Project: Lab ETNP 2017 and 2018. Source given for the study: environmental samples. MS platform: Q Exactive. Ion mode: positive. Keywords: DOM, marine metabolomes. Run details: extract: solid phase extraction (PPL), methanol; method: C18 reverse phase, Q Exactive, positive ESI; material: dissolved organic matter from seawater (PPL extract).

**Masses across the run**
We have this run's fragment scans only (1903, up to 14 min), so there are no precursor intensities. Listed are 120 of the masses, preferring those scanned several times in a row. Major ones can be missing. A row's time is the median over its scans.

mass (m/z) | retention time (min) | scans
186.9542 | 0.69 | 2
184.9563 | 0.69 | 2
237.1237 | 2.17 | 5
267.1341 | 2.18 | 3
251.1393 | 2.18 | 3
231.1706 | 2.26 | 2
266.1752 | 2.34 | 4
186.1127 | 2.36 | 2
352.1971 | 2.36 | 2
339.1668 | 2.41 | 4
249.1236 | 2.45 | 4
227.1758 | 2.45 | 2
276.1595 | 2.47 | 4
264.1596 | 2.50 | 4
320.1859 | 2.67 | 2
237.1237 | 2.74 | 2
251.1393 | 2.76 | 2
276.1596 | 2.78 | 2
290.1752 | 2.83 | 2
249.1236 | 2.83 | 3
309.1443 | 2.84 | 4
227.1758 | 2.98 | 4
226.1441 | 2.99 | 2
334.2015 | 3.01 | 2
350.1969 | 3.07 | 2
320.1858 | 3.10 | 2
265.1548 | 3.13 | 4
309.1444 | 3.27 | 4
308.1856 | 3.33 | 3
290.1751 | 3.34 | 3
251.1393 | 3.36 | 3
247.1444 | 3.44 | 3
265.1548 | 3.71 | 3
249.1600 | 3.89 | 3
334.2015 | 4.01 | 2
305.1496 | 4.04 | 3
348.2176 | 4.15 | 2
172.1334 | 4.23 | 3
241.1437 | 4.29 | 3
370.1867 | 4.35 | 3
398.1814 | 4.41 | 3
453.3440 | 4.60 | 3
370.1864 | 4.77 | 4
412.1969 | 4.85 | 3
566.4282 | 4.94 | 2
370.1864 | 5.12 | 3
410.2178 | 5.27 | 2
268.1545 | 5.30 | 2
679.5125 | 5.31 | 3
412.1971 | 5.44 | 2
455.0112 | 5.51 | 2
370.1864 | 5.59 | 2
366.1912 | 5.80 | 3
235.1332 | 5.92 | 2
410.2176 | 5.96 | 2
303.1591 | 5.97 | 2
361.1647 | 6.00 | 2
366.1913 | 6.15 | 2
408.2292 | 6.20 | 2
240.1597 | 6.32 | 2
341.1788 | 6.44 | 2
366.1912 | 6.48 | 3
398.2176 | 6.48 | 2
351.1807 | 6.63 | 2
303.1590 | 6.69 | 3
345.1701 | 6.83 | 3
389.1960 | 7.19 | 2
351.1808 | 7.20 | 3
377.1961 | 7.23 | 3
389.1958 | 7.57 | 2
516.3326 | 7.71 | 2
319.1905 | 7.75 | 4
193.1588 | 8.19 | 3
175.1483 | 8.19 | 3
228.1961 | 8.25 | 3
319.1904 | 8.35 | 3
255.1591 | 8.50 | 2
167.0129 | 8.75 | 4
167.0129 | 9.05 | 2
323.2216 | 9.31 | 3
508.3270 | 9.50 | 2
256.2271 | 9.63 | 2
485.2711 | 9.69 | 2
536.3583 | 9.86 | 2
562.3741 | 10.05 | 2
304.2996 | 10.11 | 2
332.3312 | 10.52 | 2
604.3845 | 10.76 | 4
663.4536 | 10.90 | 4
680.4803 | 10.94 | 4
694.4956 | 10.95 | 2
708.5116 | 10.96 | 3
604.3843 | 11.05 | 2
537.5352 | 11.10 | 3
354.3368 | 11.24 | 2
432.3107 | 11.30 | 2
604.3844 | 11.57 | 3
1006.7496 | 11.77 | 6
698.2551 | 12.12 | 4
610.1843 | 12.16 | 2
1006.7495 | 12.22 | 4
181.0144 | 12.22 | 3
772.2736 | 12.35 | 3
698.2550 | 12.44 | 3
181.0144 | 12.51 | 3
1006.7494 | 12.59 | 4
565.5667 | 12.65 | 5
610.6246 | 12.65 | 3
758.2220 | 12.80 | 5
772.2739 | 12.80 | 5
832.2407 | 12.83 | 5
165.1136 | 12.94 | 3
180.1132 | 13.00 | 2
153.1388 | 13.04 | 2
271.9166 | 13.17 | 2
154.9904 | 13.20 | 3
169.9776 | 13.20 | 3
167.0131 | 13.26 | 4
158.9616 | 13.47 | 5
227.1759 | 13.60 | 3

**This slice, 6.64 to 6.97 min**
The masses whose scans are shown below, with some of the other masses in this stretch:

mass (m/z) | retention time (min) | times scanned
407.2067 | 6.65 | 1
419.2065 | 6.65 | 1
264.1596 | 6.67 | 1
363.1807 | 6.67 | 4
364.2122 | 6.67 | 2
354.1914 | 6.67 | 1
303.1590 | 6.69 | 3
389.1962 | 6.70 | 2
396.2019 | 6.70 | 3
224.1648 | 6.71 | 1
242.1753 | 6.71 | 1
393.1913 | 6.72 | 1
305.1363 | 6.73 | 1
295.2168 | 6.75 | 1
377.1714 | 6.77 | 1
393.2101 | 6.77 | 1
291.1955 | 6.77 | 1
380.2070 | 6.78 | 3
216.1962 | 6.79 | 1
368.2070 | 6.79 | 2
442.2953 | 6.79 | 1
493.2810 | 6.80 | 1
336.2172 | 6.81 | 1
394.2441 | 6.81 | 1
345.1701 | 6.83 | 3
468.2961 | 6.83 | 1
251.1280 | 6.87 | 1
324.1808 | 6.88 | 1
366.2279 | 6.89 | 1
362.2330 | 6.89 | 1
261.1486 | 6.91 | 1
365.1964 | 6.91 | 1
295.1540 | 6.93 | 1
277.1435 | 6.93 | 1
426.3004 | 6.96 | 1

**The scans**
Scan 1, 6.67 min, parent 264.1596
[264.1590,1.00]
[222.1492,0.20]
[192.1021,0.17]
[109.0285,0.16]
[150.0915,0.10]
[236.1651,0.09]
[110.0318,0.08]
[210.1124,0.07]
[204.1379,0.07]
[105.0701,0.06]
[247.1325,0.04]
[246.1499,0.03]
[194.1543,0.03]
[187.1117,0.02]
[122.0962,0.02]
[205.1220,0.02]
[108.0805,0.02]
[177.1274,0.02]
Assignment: Composition C15H22NO3+; not identified further. Confidence 1.00.
Peak formulas, by exact mass: m/z 105.0701 C8H9+ | m/z 108.0805 C7H10N+ | m/z 109.0285 C6H5O2+ | m/z 122.0962 C8H12N+ | m/z 150.0915 C9H12NO+ | m/z 177.1274 C12H17O+ | m/z 187.1117 C13H15O+ | m/z 192.1021 C11H14NO2+ | m/z 194.1543 C12H20NO+ | m/z 204.1379 C13H18NO+ | m/z 205.1220 C13H17O2+ | m/z 210.1124 C11H16NO3+ | m/z 222.1492 C13H20NO2+ | m/z 236.1651 C14H22NO2+ | m/z 246.1499 C15H20NO2+ | m/z 247.1325 C15H19O3+ | m/z 264.1590 C15H22NO3+ (precursor)

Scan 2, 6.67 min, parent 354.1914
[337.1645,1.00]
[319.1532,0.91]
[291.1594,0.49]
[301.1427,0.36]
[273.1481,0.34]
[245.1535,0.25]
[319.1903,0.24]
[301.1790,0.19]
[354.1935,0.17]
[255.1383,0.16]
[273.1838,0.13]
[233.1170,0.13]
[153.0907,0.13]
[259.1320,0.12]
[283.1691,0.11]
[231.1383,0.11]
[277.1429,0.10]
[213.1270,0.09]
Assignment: Composition C18H28NO6+; not identified further. Confidence 1.00.
Peak formulas, by exact mass: m/z 153.0907 C9H13O2+ | m/z 213.1270 C15H17O+ | m/z 231.1383 C15H19O2+ | m/z 233.1170 C14H17O3+ | m/z 245.1535 C16H21O2+ | m/z 255.1383 C17H19O2+ | m/z 259.1320 C16H19O3+ | m/z 273.1481 C17H21O3+ | m/z 277.1429 C16H21O4+ | m/z 291.1594 C17H23O4+ | m/z 301.1427 C18H21O4+ | m/z 319.1532 C18H23O5+ | m/z 337.1645 C18H25O6+ | m/z 354.1935 C18H28NO6+ (precursor)

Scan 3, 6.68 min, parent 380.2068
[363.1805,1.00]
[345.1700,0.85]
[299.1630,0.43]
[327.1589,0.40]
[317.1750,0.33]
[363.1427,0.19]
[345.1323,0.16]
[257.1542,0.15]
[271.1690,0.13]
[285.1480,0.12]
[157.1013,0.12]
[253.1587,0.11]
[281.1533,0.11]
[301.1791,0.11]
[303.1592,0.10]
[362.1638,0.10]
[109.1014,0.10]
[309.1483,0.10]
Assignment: Likely formula C20H26O6 ([M+NH4]+, ion C20H30NO6+). Confidence 0.97.
Peak formulas, by exact mass: m/z 109.1014 C8H13+ | m/z 157.1013 C12H13+ | m/z 253.1587 C18H21O+ | m/z 257.1542 C17H21O2+ | m/z 271.1690 C18H23O2+ | m/z 281.1533 C19H21O2+ | m/z 285.1480 C18H21O3+ | m/z 299.1630 C19H23O3+ | m/z 301.1791 C19H25O3+ | m/z 303.1592 C18H23O4+ | m/z 309.1483 C20H21O3+ | m/z 317.1750 C19H25O4+ | m/z 327.1589 C20H23O4+ | m/z 345.1700 C20H25O5+ | m/z 363.1805 C20H27O6+

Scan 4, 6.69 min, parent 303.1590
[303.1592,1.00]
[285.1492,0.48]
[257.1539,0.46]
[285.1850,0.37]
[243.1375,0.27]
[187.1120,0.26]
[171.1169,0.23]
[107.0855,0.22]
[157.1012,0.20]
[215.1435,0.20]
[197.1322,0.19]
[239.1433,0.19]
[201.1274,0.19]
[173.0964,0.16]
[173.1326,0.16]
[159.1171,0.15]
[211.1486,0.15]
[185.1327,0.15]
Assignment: Composition C18H23O4+; not identified further. Confidence 1.00.
Peak formulas, by exact mass: m/z 107.0855 C8H11+ | m/z 157.1012 C12H13+ | m/z 159.1171 C12H15+ | m/z 171.1169 C13H15+ | m/z 173.0964 C12H13O+ | m/z 173.1326 C13H17+ | m/z 185.1327 C14H17+ | m/z 187.1120 C13H15O+ | m/z 197.1322 C15H17+ | m/z 201.1274 C14H17O+ | m/z 211.1486 C16H19+ | m/z 215.1435 C15H19O+ | m/z 239.1433 C17H19O+ | m/z 243.1375 C16H19O2+ | m/z 257.1539 C17H21O2+ | m/z 285.1492 C18H21O3+ | m/z 303.1592 C18H23O4+ (precursor)

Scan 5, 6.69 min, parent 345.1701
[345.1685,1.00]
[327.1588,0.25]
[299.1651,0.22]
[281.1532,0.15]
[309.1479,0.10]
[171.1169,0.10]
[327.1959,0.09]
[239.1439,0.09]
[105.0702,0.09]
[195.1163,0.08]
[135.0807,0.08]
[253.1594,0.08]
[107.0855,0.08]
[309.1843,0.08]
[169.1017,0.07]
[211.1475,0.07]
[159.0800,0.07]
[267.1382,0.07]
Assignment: Composition C20H25O5+; not identified further. Confidence 1.00.
Peak formulas, by exact mass: m/z 105.0702 C8H9+ | m/z 107.0855 C8H11+ | m/z 135.0807 C9H11O+ | m/z 159.0800 C11H11O+ | m/z 169.1017 C13H13+ | m/z 171.1169 C13H15+ | m/z 195.1163 C15H15+ | m/z 211.1475 C16H19+ | m/z 239.1439 C17H19O+ | m/z 253.1594 C18H21O+ | m/z 267.1382 C18H19O2+ | m/z 281.1532 C19H21O2+ | m/z 299.1651 C19H23O3+ | m/z 309.1479 C20H21O3+ | m/z 327.1588 C20H23O4+ | m/z 345.1685 C20H25O5+ (precursor)

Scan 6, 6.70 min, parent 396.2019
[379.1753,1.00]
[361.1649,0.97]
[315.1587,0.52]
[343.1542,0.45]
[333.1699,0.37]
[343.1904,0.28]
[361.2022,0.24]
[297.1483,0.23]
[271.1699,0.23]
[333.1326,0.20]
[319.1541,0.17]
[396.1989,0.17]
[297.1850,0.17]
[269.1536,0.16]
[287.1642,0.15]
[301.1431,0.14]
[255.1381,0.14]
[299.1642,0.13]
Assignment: Likely formula C20H26O7 ([M+NH4]+, ion C20H30NO7+). Confidence 0.95.
Peak formulas, by exact mass: m/z 255.1381 C17H19O2+ | m/z 269.1536 C18H21O2+ | m/z 271.1699 C18H23O2+ | m/z 287.1642 C18H23O3+ | m/z 297.1483 C19H21O3+ | m/z 299.1642 C19H23O3+ | m/z 301.1431 C18H21O4+ | m/z 315.1587 C19H23O4+ | m/z 319.1541 C18H23O5+ | m/z 333.1326 C18H21O6+ | m/z 333.1699 C19H25O5+ | m/z 343.1542 C20H23O5+ | m/z 361.1649 C20H25O6+ | m/z 379.1753 C20H27O7+ | m/z 396.1989 C20H30NO7+ (precursor)

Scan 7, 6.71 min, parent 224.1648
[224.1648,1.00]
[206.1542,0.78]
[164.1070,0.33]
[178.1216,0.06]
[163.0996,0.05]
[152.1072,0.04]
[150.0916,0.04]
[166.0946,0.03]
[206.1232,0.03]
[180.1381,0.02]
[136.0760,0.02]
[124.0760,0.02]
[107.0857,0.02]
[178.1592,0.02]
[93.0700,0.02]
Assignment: Composition C13H22NO2+; not identified further. Confidence 1.00.
Peak formulas, by exact mass: m/z 150.0916 C9H12NO+ | m/z 152.1072 C9H14NO+ | m/z 164.1070 C10H14NO+ | m/z 206.1542 C13H20NO+ | m/z 224.1648 C13H22NO2+ (precursor)

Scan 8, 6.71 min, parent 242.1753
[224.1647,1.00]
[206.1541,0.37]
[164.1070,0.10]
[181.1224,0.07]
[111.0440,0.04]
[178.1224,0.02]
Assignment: Likely formula C13H23NO3 ([M+H]+, ion C13H24NO3+). Confidence 0.93.
Peak formulas, by exact mass: m/z 111.0440 C6H7O2+ | m/z 164.1070 C10H14NO+ | m/z 181.1224 C11H17O2+ | m/z 206.1541 C13H20NO+ | m/z 224.1647 C13H22NO2+

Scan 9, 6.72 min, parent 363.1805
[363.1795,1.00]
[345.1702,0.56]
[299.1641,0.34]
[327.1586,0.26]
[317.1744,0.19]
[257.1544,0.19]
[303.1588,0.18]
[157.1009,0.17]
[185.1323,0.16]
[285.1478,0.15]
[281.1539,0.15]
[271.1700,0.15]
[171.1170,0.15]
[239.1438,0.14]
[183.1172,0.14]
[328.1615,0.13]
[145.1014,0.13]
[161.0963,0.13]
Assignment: Composition C20H27O6+; not identified further. Confidence 1.00.
Peak formulas, by exact mass: m/z 145.1014 C11H13+ | m/z 157.1009 C12H13+ | m/z 161.0963 C11H13O+ | m/z 171.1170 C13H15+ | m/z 183.1172 C14H15+ | m/z 185.1323 C14H17+ | m/z 239.1438 C17H19O+ | m/z 257.1544 C17H21O2+ | m/z 271.1700 C18H23O2+ | m/z 281.1539 C19H21O2+ | m/z 285.1478 C18H21O3+ | m/z 299.1641 C19H23O3+ | m/z 303.1588 C18H23O4+ | m/z 317.1744 C19H25O4+ | m/z 327.1586 C20H23O4+ | m/z 345.1702 C20H25O5+ | m/z 363.1795 C20H27O6+ (precursor)

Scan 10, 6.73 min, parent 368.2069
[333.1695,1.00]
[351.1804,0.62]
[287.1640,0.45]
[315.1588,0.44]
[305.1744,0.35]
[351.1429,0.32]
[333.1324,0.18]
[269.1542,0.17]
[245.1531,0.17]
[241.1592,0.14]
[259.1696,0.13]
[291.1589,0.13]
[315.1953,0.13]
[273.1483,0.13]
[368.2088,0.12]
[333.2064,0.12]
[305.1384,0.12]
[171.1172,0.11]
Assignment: Likely formula C19H26O6 ([M+NH4]+, ion C19H30NO6+). Confidence 0.96.
Peak formulas, by exact mass: m/z 171.1172 C13H15+ | m/z 241.1592 C17H21O+ | m/z 245.1531 C16H21O2+ | m/z 259.1696 C17H23O2+ | m/z 269.1542 C18H21O2+ | m/z 273.1483 C17H21O3+ | m/z 287.1640 C18H23O3+ | m/z 291.1589 C17H23O4+ | m/z 305.1384 C17H21O5+ | m/z 305.1744 C18H25O4+ | m/z 315.1588 C19H23O4+ | m/z 333.1695 C19H25O5+ | m/z 351.1804 C19H27O6+ | m/z 368.2088 C19H30NO6+ (precursor)

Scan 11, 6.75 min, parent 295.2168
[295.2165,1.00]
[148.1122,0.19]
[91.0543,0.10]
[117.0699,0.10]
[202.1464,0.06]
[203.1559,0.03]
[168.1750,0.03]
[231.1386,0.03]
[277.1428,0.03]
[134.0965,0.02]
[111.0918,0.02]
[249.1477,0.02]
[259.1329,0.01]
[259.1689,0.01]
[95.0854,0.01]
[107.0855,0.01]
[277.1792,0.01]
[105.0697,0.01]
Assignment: Composition C20H27N2+; not identified further. Confidence 1.00.
Peak formulas, by exact mass: m/z 91.0543 C7H7+ | m/z 95.0854 C7H11+ | m/z 105.0697 C8H9+ | m/z 107.0855 C8H11+ | m/z 111.0918 C6H11N2+ | m/z 117.0699 C9H9+ | m/z 134.0965 C9H12N+ | m/z 148.1122 C10H14N+ | m/z 168.1750 C11H22N+ | m/z 202.1464 C13H18N2+• | m/z 295.2165 C20H27N2+ (precursor)

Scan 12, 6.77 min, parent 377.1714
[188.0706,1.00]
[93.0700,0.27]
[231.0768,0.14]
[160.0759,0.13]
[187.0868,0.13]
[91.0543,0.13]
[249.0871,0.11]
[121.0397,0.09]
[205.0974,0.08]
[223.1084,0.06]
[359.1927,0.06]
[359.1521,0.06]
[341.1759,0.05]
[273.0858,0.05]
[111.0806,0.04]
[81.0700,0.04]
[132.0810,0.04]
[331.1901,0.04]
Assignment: Best ion formula, uncertain: C19H25N2O6+. Confidence 0.80.
Peak formulas, by exact mass: m/z 81.0700 C6H9+ | m/z 91.0543 C7H7+ | m/z 93.0700 C7H9+ | m/z 111.0806 C7H11O+ | m/z 121.0397 C6H5N2O+ | m/z 160.0759 C10H10NO+ | m/z 187.0868 C11H11N2O+ | m/z 188.0706 C11H10NO2+ | m/z 205.0974 C11H13N2O2+ | m/z 223.1084 C11H15N2O3+ | m/z 231.0768 C12H11N2O3+ | m/z 249.0871 C12H13N2O4+ | m/z 273.0858 C14H13N2O4+

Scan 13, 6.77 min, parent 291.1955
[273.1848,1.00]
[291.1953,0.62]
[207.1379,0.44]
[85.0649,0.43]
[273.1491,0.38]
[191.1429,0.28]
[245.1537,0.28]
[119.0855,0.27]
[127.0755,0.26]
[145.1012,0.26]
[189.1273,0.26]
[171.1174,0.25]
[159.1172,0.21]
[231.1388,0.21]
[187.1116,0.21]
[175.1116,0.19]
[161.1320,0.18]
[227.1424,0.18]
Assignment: Composition C18H27O3+; not identified further. Confidence 1.00.
Peak formulas, by exact mass: m/z 85.0649 C5H9O+ | m/z 119.0855 C9H11+ | m/z 127.0755 C7H11O2+ | m/z 145.1012 C11H13+ | m/z 159.1172 C12H15+ | m/z 161.1320 C12H17+ | m/z 171.1174 C13H15+ | m/z 175.1116 C12H15O+ | m/z 187.1116 C13H15O+ | m/z 189.1273 C13H17O+ | m/z 191.1429 C13H19O+ | m/z 207.1379 C13H19O2+ | m/z 227.1424 C16H19O+ | m/z 231.1388 C15H19O2+ | m/z 245.1537 C16H21O2+ | m/z 273.1848 C18H25O2+ | m/z 291.1953 C18H27O3+ (precursor)

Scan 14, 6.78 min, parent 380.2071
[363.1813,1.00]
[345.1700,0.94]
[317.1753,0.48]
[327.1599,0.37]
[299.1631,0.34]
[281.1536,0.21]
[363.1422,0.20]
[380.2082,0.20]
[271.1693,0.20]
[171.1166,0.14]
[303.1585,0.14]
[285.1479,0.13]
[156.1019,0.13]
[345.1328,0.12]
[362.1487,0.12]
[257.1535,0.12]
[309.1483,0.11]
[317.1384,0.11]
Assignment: Likely formula C20H26O6 ([M+NH4]+, ion C20H30NO6+). Confidence 0.97.
Peak formulas, by exact mass: m/z 156.1019 C8H14NO2+ | m/z 171.1166 C13H15+ | m/z 257.1535 C17H21O2+ | m/z 271.1693 C18H23O2+ | m/z 281.1536 C19H21O2+ | m/z 285.1479 C18H21O3+ | m/z 299.1631 C19H23O3+ | m/z 303.1585 C18H23O4+ | m/z 309.1483 C20H21O3+ | m/z 317.1384 C18H21O5+ | m/z 317.1753 C19H25O4+ | m/z 327.1599 C20H23O4+ | m/z 345.1700 C20H25O5+ | m/z 363.1813 C20H27O6+ | m/z 380.2082 C20H30NO6+ (precursor)

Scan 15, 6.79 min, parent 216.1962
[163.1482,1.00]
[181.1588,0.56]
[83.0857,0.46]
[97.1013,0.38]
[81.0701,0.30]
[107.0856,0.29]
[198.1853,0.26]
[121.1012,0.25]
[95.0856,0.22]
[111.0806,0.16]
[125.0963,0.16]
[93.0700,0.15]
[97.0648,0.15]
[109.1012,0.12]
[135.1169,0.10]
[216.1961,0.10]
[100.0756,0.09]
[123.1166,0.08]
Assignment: Composition C12H26NO2+; not identified further. Confidence 1.00.
Peak formulas, by exact mass: m/z 81.0701 C6H9+ | m/z 83.0857 C6H11+ | m/z 93.0700 C7H9+ | m/z 95.0856 C7H11+ | m/z 97.0648 C6H9O+ | m/z 97.1013 C7H13+ | m/z 100.0756 C5H10NO+ | m/z 107.0856 C8H11+ | m/z 109.1012 C8H13+ | m/z 111.0806 C7H11O+ | m/z 121.1012 C9H13+ | m/z 123.1166 C9H15+ | m/z 135.1169 C10H15+ | m/z 163.1482 C12H19+ | m/z 181.1588 C12H21O+ | m/z 198.1853 C12H24NO+ | m/z 216.1961 C12H26NO2+ (precursor)

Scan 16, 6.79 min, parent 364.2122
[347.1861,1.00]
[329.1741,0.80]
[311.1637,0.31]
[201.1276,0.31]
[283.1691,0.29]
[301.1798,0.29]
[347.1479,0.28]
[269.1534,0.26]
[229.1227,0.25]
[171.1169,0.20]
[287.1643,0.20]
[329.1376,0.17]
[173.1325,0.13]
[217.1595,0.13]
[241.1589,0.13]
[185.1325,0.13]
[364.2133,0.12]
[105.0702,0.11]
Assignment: Composition C20H30NO5+; not identified further. Confidence 1.00.
Peak formulas, by exact mass: m/z 105.0702 C8H9+ | m/z 171.1169 C13H15+ | m/z 173.1325 C13H17+ | m/z 185.1325 C14H17+ | m/z 201.1276 C14H17O+ | m/z 217.1595 C15H21O+ | m/z 229.1227 C15H17O2+ | m/z 241.1589 C17H21O+ | m/z 269.1534 C18H21O2+ | m/z 283.1691 C19H23O2+ | m/z 287.1643 C18H23O3+ | m/z 301.1798 C19H25O3+ | m/z 311.1637 C20H23O3+ | m/z 329.1741 C20H25O4+ | m/z 347.1861 C20H27O5+ | m/z 364.2133 C20H30NO5+ (precursor)

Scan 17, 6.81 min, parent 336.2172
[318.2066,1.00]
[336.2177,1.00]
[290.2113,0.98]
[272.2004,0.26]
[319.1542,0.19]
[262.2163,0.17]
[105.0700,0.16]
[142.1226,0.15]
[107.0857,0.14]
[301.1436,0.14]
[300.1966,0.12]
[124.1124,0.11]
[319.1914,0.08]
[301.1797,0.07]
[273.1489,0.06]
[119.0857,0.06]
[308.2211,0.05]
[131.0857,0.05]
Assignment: Composition C19H30NO4+; not identified further. Confidence 1.00.
Peak formulas, by exact mass: m/z 105.0700 C8H9+ | m/z 107.0857 C8H11+ | m/z 119.0857 C9H11+ | m/z 124.1124 C8H14N+ | m/z 131.0857 C10H11+ | m/z 142.1226 C8H16NO+ | m/z 262.2163 C17H28NO+ | m/z 272.2004 C18H26NO+ | m/z 273.1489 C17H21O3+ | m/z 290.2113 C18H28NO2+ | m/z 300.1966 C19H26NO2+ | m/z 301.1797 C19H25O3+ | m/z 308.2211 C18H30NO3+ | m/z 318.2066 C19H28NO3+ | m/z 319.1914 C19H27O4+ | m/z 336.2177 C19H30NO4+ (precursor)

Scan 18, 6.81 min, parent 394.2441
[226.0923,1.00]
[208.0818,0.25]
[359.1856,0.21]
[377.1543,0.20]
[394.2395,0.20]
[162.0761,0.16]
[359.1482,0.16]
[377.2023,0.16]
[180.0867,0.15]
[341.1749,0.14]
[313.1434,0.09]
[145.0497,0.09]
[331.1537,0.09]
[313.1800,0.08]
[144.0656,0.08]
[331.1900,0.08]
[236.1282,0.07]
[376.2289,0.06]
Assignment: Low-mass fragments fit 145.0497 C6H9O4+, 144.0656 C6H10NO3+. Formula candidates: C18H36NO8+, score 0.14.

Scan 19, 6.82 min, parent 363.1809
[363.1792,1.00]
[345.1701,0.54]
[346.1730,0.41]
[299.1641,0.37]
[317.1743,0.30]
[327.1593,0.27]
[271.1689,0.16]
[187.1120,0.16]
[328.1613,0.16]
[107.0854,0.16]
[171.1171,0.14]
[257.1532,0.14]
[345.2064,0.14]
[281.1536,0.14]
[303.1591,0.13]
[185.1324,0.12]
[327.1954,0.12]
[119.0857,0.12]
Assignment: Likely formula C20H26O6 ([M+H]+, ion C20H27O6+). Confidence 0.91.
Peak formulas, by exact mass: m/z 107.0854 C8H11+ | m/z 119.0857 C9H11+ | m/z 171.1171 C13H15+ | m/z 185.1324 C14H17+ | m/z 187.1120 C13H15O+ | m/z 257.1532 C17H21O2+ | m/z 271.1689 C18H23O2+ | m/z 281.1536 C19H21O2+ | m/z 299.1641 C19H23O3+ | m/z 303.1591 C18H23O4+ | m/z 317.1743 C19H25O4+ | m/z 327.1593 C20H23O4+ | m/z 345.1701 C20H25O5+ | m/z 363.1792 C20H27O6+ (precursor)

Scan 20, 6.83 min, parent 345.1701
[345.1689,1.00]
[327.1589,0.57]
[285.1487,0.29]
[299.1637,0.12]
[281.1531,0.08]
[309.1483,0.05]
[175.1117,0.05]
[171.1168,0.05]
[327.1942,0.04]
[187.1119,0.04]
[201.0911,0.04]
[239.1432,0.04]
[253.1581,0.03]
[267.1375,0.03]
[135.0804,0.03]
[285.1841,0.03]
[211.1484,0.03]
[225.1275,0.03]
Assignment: Composition C20H25O5+; not identified further. Confidence 1.00.
Peak formulas, by exact mass: m/z 135.0804 C9H11O+ | m/z 171.1168 C13H15+ | m/z 175.1117 C12H15O+ | m/z 187.1119 C13H15O+ | m/z 201.0911 C13H13O2+ | m/z 211.1484 C16H19+ | m/z 225.1275 C16H17O+ | m/z 239.1432 C17H19O+ | m/z 253.1581 C18H21O+ | m/z 267.1375 C18H19O2+ | m/z 281.1531 C19H21O2+ | m/z 285.1487 C18H21O3+ | m/z 299.1637 C19H23O3+ | m/z 309.1483 C20H21O3+ | m/z 327.1589 C20H23O4+ | m/z 345.1689 C20H25O5+ (precursor)

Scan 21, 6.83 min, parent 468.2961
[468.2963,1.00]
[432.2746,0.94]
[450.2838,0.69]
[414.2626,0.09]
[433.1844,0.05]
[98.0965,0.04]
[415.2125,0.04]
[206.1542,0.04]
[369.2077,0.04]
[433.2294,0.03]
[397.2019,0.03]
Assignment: Likely formula C25H41NO7 ([M+H]+, ion C25H42NO7+). Confidence 0.86.
Peak formulas, by exact mass: m/z 98.0965 C6H12N+ | m/z 414.2626 C25H36NO4+ | m/z 432.2746 C25H38NO5+ | m/z 450.2838 C25H40NO6+ | m/z 468.2963 C25H42NO7+ (precursor)

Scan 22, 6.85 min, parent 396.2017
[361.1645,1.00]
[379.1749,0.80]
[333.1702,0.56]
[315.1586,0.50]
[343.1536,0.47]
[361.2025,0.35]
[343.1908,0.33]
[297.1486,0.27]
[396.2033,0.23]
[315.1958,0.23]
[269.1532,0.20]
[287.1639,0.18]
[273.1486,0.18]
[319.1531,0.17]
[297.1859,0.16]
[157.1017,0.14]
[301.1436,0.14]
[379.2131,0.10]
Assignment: Likely formula C20H26O7 ([M+NH4]+, ion C20H30NO7+). Confidence 0.94.
Peak formulas, by exact mass: m/z 157.1017 C12H13+ | m/z 269.1532 C18H21O2+ | m/z 273.1486 C17H21O3+ | m/z 287.1639 C18H23O3+ | m/z 297.1486 C19H21O3+ | m/z 301.1436 C18H21O4+ | m/z 315.1586 C19H23O4+ | m/z 319.1531 C18H23O5+ | m/z 333.1702 C19H25O5+ | m/z 343.1536 C20H23O5+ | m/z 361.1645 C20H25O6+ | m/z 379.1749 C20H27O7+ | m/z 396.2033 C20H30NO7+ (precursor)

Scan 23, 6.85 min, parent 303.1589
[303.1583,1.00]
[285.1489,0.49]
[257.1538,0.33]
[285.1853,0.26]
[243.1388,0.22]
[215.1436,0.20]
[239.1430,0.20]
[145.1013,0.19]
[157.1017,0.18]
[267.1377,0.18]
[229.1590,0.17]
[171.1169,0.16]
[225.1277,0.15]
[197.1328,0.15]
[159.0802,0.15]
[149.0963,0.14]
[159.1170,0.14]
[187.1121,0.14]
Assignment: Composition C18H23O4+; not identified further. Confidence 1.00.
Peak formulas, by exact mass: m/z 145.1013 C11H13+ | m/z 149.0963 C10H13O+ | m/z 157.1017 C12H13+ | m/z 159.0802 C11H11O+ | m/z 159.1170 C12H15+ | m/z 171.1169 C13H15+ | m/z 187.1121 C13H15O+ | m/z 197.1328 C15H17+ | m/z 215.1436 C15H19O+ | m/z 225.1277 C16H17O+ | m/z 229.1590 C16H21O+ | m/z 239.1430 C17H19O+ | m/z 243.1388 C16H19O2+ | m/z 257.1538 C17H21O2+ | m/z 267.1377 C18H19O2+ | m/z 285.1489 C18H21O3+ | m/z 303.1583 C18H23O4+ (precursor)

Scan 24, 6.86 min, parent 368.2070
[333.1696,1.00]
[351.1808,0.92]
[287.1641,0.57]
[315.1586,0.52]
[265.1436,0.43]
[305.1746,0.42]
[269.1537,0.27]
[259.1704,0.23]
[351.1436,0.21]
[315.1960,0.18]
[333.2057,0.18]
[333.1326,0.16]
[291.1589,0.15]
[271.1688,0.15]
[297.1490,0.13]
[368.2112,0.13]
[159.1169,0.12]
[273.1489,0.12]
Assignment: Likely formula C19H26O6 ([M+NH4]+, ion C19H30NO6+). Confidence 0.96.
Peak formulas, by exact mass: m/z 159.1169 C12H15+ | m/z 259.1704 C17H23O2+ | m/z 265.1436 C15H21O4+ | m/z 269.1537 C18H21O2+ | m/z 271.1688 C18H23O2+ | m/z 273.1489 C17H21O3+ | m/z 287.1641 C18H23O3+ | m/z 291.1589 C17H23O4+ | m/z 297.1490 C19H21O3+ | m/z 305.1746 C18H25O4+ | m/z 315.1586 C19H23O4+ | m/z 333.1696 C19H25O5+ | m/z 351.1808 C19H27O6+ | m/z 368.2112 C19H30NO6+ (precursor)

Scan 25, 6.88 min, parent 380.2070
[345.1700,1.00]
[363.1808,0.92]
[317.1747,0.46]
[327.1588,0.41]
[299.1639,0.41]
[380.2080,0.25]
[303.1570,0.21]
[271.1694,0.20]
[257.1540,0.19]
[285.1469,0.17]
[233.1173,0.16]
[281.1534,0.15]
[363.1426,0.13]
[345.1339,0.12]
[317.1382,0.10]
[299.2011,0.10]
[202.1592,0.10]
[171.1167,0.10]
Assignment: Composition C20H30NO6+; not identified further. Confidence 1.00.
Peak formulas, by exact mass: m/z 171.1167 C13H15+ | m/z 202.1592 C14H20N+ | m/z 233.1173 C14H17O3+ | m/z 257.1540 C17H21O2+ | m/z 271.1694 C18H23O2+ | m/z 281.1534 C19H21O2+ | m/z 299.1639 C19H23O3+ | m/z 317.1382 C18H21O5+ | m/z 317.1747 C19H25O4+ | m/z 327.1588 C20H23O4+ | m/z 345.1700 C20H25O5+ | m/z 363.1808 C20H27O6+ | m/z 380.2080 C20H30NO6+ (precursor)

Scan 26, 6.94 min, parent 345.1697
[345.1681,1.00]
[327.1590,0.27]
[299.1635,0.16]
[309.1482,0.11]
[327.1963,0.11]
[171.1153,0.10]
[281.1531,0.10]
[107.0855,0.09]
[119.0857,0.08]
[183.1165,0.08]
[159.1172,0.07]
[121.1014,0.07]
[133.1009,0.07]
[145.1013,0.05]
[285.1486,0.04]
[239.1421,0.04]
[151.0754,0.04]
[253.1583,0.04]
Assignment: Composition C20H25O5+; not identified further. Confidence 1.00.
Peak formulas, by exact mass: m/z 107.0855 C8H11+ | m/z 119.0857 C9H11+ | m/z 121.1014 C9H13+ | m/z 133.1009 C10H13+ | m/z 145.1013 C11H13+ | m/z 151.0754 C9H11O2+ | m/z 159.1172 C12H15+ | m/z 183.1165 C14H15+ | m/z 239.1421 C17H19O+ | m/z 253.1583 C18H21O+ | m/z 281.1531 C19H21O2+ | m/z 285.1486 C18H21O3+ | m/z 299.1635 C19H23O3+ | m/z 309.1482 C20H21O3+ | m/z 327.1590 C20H23O4+ | m/z 345.1681 C20H25O5+ (precursor)

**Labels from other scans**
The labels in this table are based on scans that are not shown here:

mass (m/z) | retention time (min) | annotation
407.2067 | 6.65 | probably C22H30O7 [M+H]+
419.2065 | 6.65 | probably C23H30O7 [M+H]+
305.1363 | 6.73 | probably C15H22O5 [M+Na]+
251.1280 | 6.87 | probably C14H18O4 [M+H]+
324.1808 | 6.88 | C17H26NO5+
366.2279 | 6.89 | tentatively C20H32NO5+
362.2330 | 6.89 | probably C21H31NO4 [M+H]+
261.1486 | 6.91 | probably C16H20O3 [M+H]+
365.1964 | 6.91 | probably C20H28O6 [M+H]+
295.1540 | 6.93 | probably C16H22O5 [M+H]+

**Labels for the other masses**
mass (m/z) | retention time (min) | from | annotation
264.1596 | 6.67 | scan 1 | C15H22NO3+
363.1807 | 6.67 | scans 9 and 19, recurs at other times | probably C20H26O6 [M+H]+ (perhaps background, or a peak's tail)
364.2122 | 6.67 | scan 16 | C20H30NO5+
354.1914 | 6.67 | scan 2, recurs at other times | C18H28NO6+ (perhaps background, or a peak's tail)
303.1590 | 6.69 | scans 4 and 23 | C18H23O4+
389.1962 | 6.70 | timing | probably [M+H-H2O]+ of the molecule that gives 407.2067 (C22H30O7)
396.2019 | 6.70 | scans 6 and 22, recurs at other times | probably C20H26O7 [M+NH4]+ (perhaps background, or a peak's tail)
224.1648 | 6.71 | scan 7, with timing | probably [M+H-H2O]+ of the molecule that gives 242.1753 (C13H23NO3)
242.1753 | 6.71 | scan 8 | probably C13H23NO3 [M+H]+
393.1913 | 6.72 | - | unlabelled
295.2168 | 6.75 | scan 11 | C20H27N2+
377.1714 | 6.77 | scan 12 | tentatively C19H25N2O6+
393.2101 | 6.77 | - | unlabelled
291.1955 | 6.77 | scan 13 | C18H27O3+
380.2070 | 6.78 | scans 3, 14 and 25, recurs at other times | probably C20H26O6 [M+NH4]+ (perhaps background, or a peak's tail)
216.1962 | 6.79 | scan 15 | C12H26NO2+
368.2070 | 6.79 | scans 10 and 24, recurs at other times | probably C19H26O6 [M+NH4]+ (perhaps background, or a peak's tail)
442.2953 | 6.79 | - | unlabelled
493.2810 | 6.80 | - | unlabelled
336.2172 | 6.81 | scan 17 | C19H30NO4+
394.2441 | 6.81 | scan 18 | unlabelled
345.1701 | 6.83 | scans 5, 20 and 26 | C20H25O5+
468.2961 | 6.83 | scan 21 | probably C25H41NO7 [M+H]+
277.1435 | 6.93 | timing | probably [M+H-H2O]+ of the molecule that gives 295.1540 (C16H22O5)
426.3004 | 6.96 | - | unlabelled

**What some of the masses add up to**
- At 6.65 min, 2 masses probably come from one molecule, C22H30O7: 407.2067 [M+H]+ and 389.1962 [M+H-H2O]+.
- At 6.71 min, 2 masses probably come from one molecule, C13H23NO3: 242.1753 [M+H]+ and 224.1648 [M+H-H2O]+.
- At 6.93 min, 2 masses probably come from one molecule, C16H22O5: 295.1540 [M+H]+ and 277.1435 [M+H-H2O]+.